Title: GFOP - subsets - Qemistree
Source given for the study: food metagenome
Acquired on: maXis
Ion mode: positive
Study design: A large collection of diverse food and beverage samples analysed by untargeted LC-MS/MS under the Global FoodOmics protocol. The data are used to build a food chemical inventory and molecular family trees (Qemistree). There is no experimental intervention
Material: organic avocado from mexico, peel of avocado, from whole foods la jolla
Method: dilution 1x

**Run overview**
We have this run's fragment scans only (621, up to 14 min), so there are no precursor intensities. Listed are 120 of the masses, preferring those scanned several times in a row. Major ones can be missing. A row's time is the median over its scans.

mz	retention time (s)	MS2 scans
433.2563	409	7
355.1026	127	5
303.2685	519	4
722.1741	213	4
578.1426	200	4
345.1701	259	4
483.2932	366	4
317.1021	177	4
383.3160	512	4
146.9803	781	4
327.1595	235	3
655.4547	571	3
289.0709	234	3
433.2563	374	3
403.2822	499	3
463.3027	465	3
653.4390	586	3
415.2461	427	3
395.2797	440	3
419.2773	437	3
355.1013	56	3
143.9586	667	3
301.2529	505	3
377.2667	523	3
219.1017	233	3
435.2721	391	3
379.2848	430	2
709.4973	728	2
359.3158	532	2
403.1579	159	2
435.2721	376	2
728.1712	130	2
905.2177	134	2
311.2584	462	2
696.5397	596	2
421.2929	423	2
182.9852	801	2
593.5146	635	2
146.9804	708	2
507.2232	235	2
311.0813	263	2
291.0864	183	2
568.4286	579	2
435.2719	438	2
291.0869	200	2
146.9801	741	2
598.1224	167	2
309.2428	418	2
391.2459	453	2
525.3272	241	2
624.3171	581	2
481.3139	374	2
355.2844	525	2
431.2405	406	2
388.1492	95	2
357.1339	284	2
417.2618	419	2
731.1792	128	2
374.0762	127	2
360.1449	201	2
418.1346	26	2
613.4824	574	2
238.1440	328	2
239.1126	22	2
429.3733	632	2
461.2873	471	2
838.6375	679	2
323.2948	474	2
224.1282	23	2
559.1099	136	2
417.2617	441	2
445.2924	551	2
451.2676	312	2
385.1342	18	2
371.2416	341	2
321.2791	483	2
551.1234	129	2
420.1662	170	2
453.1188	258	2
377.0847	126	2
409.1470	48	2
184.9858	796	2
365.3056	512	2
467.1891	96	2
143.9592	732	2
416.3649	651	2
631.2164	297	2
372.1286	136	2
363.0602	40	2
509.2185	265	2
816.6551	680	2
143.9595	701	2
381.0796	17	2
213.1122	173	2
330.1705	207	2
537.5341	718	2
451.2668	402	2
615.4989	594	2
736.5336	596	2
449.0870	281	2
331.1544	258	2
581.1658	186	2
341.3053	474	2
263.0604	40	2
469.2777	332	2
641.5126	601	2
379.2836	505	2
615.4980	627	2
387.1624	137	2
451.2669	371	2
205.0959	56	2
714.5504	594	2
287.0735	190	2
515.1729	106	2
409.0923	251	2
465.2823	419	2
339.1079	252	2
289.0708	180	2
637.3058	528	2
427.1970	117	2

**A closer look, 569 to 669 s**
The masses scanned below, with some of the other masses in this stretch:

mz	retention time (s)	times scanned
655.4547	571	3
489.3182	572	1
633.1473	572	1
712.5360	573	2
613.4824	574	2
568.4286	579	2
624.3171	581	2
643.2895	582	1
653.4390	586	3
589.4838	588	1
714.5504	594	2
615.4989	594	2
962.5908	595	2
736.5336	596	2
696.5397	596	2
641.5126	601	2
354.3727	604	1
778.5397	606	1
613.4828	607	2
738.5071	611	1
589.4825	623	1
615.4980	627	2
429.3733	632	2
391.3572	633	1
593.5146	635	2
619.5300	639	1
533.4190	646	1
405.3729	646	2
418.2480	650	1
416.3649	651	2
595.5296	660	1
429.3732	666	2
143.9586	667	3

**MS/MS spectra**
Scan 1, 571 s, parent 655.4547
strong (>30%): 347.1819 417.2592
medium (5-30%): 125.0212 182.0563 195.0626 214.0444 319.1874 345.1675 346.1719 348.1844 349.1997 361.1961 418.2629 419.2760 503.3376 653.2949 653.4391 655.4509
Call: Best ion formula, uncertain: C38H64NaO7+. Another ion of the same compound would help confirm this.

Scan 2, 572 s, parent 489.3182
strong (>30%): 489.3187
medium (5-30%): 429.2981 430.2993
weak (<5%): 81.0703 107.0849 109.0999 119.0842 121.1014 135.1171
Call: Ion C27H46NaO6+, likely [M+Na]+ of C27H46O6; structure open. Estimated probability 0.96.
Possible structures for C27H46O6 [M+Na]+ (probability): CC(=O)OCCC(CCCC1(C)C(C)CCC2(C)C(COC(C)=O)CCCC12)COC(C)=O (in silico), p=11% | CC(=O)OCCC(C)CCC1(C)C(C)C(OC(C)=O)C(OC(C)=O)C2C(C)(C)CCCC21C (in silico), p=5% | something else, p=84%
Peak assignments: 81.0703 = C6H9+ | 107.0849 = C8H11+ | 121.1014 = C9H13+ | 135.1171 = C10H15+ | 429.2981 = C25H42NaO4+ (C2H4O2 lost) | 489.3187 = C27H46NaO6+ precursor

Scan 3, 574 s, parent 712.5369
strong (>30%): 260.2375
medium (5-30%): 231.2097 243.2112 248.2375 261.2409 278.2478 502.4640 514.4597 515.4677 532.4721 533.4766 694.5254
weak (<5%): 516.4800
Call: Tentatively the lipid HexCer 34:3;O3 (C40H73NO9, [M+H]+). Estimated probability 0.60.
Peak assignments: 243.2112 = C18H27+ | 248.2375 = C17H30N+ | 260.2375 = C18H30N+ | 278.2478 = C18H32NO+ | 502.4640 = C33H60NO2+ | 515.4677 = C31H63O5+ (C9H11NO4 lost) | 516.4800 = C34H62NO2+ (C6H12O7 lost) | 532.4721 = C34H62NO3+ (C6H12O6 lost) | 694.5254 = C40H72NO8+ (H2O lost)

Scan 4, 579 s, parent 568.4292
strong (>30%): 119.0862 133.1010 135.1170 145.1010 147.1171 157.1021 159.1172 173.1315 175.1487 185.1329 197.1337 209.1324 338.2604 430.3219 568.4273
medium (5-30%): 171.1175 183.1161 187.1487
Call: Fragments with one fitting formula: 171.1175 C13H15+, 159.1172 C12H15+, 147.1171 C11H15+, 145.1010 C11H13+, 135.1170 C10H15+, 133.1010 C10H13+, 119.0862 C9H11+. No confident formula. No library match.

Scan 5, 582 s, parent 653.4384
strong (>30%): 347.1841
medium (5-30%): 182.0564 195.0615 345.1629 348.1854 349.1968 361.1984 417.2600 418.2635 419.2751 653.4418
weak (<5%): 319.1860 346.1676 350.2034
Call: Best ion formula, uncertain: C38H62NaO7+. Another ion of the same compound would help confirm this. Estimated probability 0.56.
Peak assignments: 347.1841 = C18H28NaO5+ | 349.1968 = C27H25+ | 361.1984 = C19H30NaO5+ | 653.4418 = C38H62NaO7+ precursor

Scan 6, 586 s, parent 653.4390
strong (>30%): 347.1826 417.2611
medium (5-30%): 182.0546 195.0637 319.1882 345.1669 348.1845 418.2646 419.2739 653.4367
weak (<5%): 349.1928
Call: Best ion formula, uncertain: C38H62NaO7+. Another ion of the same compound would help confirm this. Estimated probability 0.81.
Peak assignments: 195.0637 = C8H12NaO4+ | 319.1882 = C17H28NaO4+ | 345.1669 = C18H26NaO5+ | 347.1826 = C18H28NaO5+ | 417.2611 = C23H38NaO5+ | 653.4367 = C38H62NaO7+ precursor

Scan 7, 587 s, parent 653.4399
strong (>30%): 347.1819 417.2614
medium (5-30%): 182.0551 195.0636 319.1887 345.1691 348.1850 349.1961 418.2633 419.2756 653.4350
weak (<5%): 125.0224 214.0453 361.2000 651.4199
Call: Best ion formula, uncertain: C38H62NaO7+. Another ion of the same compound would help confirm this.

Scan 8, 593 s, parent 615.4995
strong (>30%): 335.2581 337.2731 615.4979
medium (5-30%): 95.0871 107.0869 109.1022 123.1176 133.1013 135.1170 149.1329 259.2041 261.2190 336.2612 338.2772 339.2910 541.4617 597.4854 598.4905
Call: Best ion formula, uncertain: C39H67O5+. This spectrum alone may not be enough to confirm it.

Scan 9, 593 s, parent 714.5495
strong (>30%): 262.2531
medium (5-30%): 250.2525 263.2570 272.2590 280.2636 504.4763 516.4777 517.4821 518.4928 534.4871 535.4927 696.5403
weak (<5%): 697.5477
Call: Tentatively the lipid HexCer 34:2;O3 (C40H75NO9, [M+H]+). Estimated probability 0.53.
Peak assignments: 250.2525 = C17H32N+ | 262.2531 = C18H32N+ | 272.2590 = C16H34NO2+ | 280.2636 = C18H34NO+ | 516.4777 = C34H62NO2+ (C6H14O7 lost) | 518.4928 = C34H64NO2+ (C6H12O7 lost) | 696.5403 = C40H74NO8+ (H2O lost)

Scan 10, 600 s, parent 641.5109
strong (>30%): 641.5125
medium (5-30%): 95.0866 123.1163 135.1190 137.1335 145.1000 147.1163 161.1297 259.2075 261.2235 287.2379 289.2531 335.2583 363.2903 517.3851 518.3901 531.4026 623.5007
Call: Neutral losses: H2O to 623.5007. Tentative formulas, best first: C36H69N2O7+ 0.83. Top candidate: [M+H]+ of C36H68N2O7. Under C36H69N2O7+: fragments: 623.5007 C36H67N2O6+, 531.4026 C28H55N2O7+, 517.3851 C27H53N2O7+, 363.2903 C23H39O3+, 335.2583 C21H35O3+, 289.2531 C20H33O+, 287.2379 C20H31O+, 161.1297 C7H17N2O2+, 147.1163 C11H15+, 137.1335 C10H17+, 123.1163 C9H15+, 95.0866 C7H11+. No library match.

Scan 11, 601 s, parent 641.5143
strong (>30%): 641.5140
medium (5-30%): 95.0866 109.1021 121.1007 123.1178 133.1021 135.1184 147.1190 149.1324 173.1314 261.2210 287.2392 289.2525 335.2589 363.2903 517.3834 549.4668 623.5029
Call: Best ion formula, uncertain: C41H69O5+.
Peak assignments: 95.0866 = C7H11+ | 109.1021 = C8H13+ | 121.1007 = C9H13+ | 123.1178 = C9H15+ | 133.1021 = C10H13+ | 149.1324 = C11H17+ | 261.2210 = C18H29O+ | 289.2525 = C20H33O+ | 335.2589 = C21H35O3+ | 363.2903 = C23H39O3+ | 549.4668 = C38H61O2+ (C3H8O3 lost) | 623.5029 = C41H67O4+ (H2O lost) | 641.5140 = C41H69O5+ precursor

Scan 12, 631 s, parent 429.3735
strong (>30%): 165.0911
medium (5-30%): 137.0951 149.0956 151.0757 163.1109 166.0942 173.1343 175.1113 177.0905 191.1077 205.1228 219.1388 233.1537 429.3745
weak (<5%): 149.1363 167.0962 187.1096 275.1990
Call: Ion C29H49O2+, likely [M+H]+ of C29H48O2; structure open. Estimated probability 0.71.
Peak assignments: 149.0956 = C10H13O+ | 151.0757 = C9H11O2+ | 165.0911 = C10H13O2+ | 175.1113 = C12H15O+ | 177.0905 = C11H13O2+ | 191.1077 = C12H15O2+ | 205.1228 = C13H17O2+ | 219.1388 = C14H19O2+ | 233.1537 = C15H21O2+ (C14H28 lost) | 429.3745 = C29H49O2+ precursor

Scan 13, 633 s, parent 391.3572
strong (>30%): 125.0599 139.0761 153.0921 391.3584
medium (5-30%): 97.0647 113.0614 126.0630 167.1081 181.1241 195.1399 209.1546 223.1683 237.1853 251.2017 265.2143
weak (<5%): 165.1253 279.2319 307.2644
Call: Best ion formula, uncertain: C26H47O2+. Estimated probability 0.74.
Peak assignments: 97.0647 = C6H9O+ | 125.0599 = C7H9O2+ | 139.0761 = C8H11O2+ | 153.0921 = C9H13O2+ | 209.1546 = C13H21O2+ (C13H26 lost) | 237.1853 = C15H25O2+ (C11H22 lost) | 251.2017 = C16H27O2+ (C10H20 lost) | 279.2319 = C18H31O2+ (C8H16 lost) | 307.2644 = C20H35O2+ (C6H12 lost) | 391.3584 = C26H47O2+ precursor

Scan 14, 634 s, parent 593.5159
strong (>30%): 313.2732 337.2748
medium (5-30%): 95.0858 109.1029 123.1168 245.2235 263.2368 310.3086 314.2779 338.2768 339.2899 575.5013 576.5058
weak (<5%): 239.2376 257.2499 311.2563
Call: The ion is C37H69O5+.

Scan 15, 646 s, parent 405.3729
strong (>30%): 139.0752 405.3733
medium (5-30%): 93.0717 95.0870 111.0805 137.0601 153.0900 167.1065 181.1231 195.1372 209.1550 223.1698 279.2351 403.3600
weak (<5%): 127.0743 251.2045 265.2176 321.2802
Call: Fragments with one fitting formula: 137.0601 C8H9O2+, 111.0805 C7H11O+. No confident formula. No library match.

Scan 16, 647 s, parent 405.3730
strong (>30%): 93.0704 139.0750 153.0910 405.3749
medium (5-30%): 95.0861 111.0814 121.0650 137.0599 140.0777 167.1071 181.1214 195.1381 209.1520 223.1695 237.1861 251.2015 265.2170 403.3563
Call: Fragments with one fitting formula: 167.1071 C10H15O2+, 137.0599 C8H9O2+, 121.0650 C8H9O+, 95.0861 C7H11+, 93.0704 C7H9+. No confident formula. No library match.

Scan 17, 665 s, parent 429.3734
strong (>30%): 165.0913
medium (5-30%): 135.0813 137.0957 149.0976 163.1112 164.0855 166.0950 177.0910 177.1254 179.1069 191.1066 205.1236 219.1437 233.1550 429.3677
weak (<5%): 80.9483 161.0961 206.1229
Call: Ion C29H49O2+, likely [M+H]+ of C29H48O2; structure open. Estimated probability 0.78.
Possible structures for C29H48O2 [M+H]+ (probability): Cc1c(C)c2c(c(C)c1O)CCC(C)(C=CCC(C)CCCC(C)CCCC(C)C)O2, p=19% | Cc1c(C)c2c(c(C)c1O)CCC(C)(CCCC(C)CCCC(C)CCC1CC1C)O2, p=5% | C=C(C)C(CCC(C)CCCC(C)C)CCC1(C)CCc2c(C)c(O)c(C)c(C)c2O1, p=4% | CCCCCCCCCCCCCC=CCC1(C)CCc2c(C)c(O)c(C)c(C)c2O1, p=3% | something else, p=69%
Peak assignments: 135.0813 = C9H11O+ | 137.0957 = C9H13O+ | 161.0961 = C11H13O+ | 163.1112 = C11H15O+ | 165.0913 = C10H13O2+ | 177.0910 = C11H13O2+ | 179.1069 = C11H15O2+ | 191.1066 = C12H15O2+ | 205.1236 = C13H17O2+

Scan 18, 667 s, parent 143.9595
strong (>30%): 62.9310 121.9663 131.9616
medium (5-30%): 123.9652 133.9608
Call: Likely inorganic or metal-containing ion. Estimated probability 0.80.

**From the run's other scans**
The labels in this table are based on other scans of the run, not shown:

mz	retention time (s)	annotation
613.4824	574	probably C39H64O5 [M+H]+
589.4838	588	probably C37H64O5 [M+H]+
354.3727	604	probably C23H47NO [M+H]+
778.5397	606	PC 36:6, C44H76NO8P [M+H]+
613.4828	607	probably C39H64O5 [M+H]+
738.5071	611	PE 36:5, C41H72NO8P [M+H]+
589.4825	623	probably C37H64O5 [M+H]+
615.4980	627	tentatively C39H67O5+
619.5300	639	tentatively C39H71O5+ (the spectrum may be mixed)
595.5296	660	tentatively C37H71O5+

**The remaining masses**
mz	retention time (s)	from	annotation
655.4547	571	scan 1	tentatively C38H64NaO7+
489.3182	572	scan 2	probably C27H46O6 [M+Na]+
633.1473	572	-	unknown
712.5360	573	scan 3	tentatively HexCer 34:3;O3, C40H73NO9 [M+H]+
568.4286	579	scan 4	unknown
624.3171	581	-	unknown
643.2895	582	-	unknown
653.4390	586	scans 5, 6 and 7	tentatively C38H62NaO7+
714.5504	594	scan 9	tentatively HexCer 34:2;O3, C40H75NO9 [M+H]+
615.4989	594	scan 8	tentatively C39H67O5+
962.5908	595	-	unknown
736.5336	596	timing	probably [M+Na]+ of the molecule that gives 714.5504 (tentatively HexCer 34:2;O3)
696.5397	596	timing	probably [M+H-H2O]+ of the molecule that gives 714.5504 (tentatively HexCer 34:2;O3)
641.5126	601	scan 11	tentatively C41H69O5+
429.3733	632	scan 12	probably C29H48O2 [M+H]+
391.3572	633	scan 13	tentatively C26H47O2+
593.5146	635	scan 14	probably C37H69O5+
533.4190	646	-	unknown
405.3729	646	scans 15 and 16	unknown
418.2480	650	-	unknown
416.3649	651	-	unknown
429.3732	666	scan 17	probably C29H48O2 [M+H]+
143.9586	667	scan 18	probably an inorganic or metal-containing ion

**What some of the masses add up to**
- At 594 s, 3 masses probably come from one molecule, tentatively HexCer 34:2;O3 (C40H75NO9): 714.5504 [M+H]+, 736.5336 [M+Na]+ and 696.5397 [M+H-H2O]+.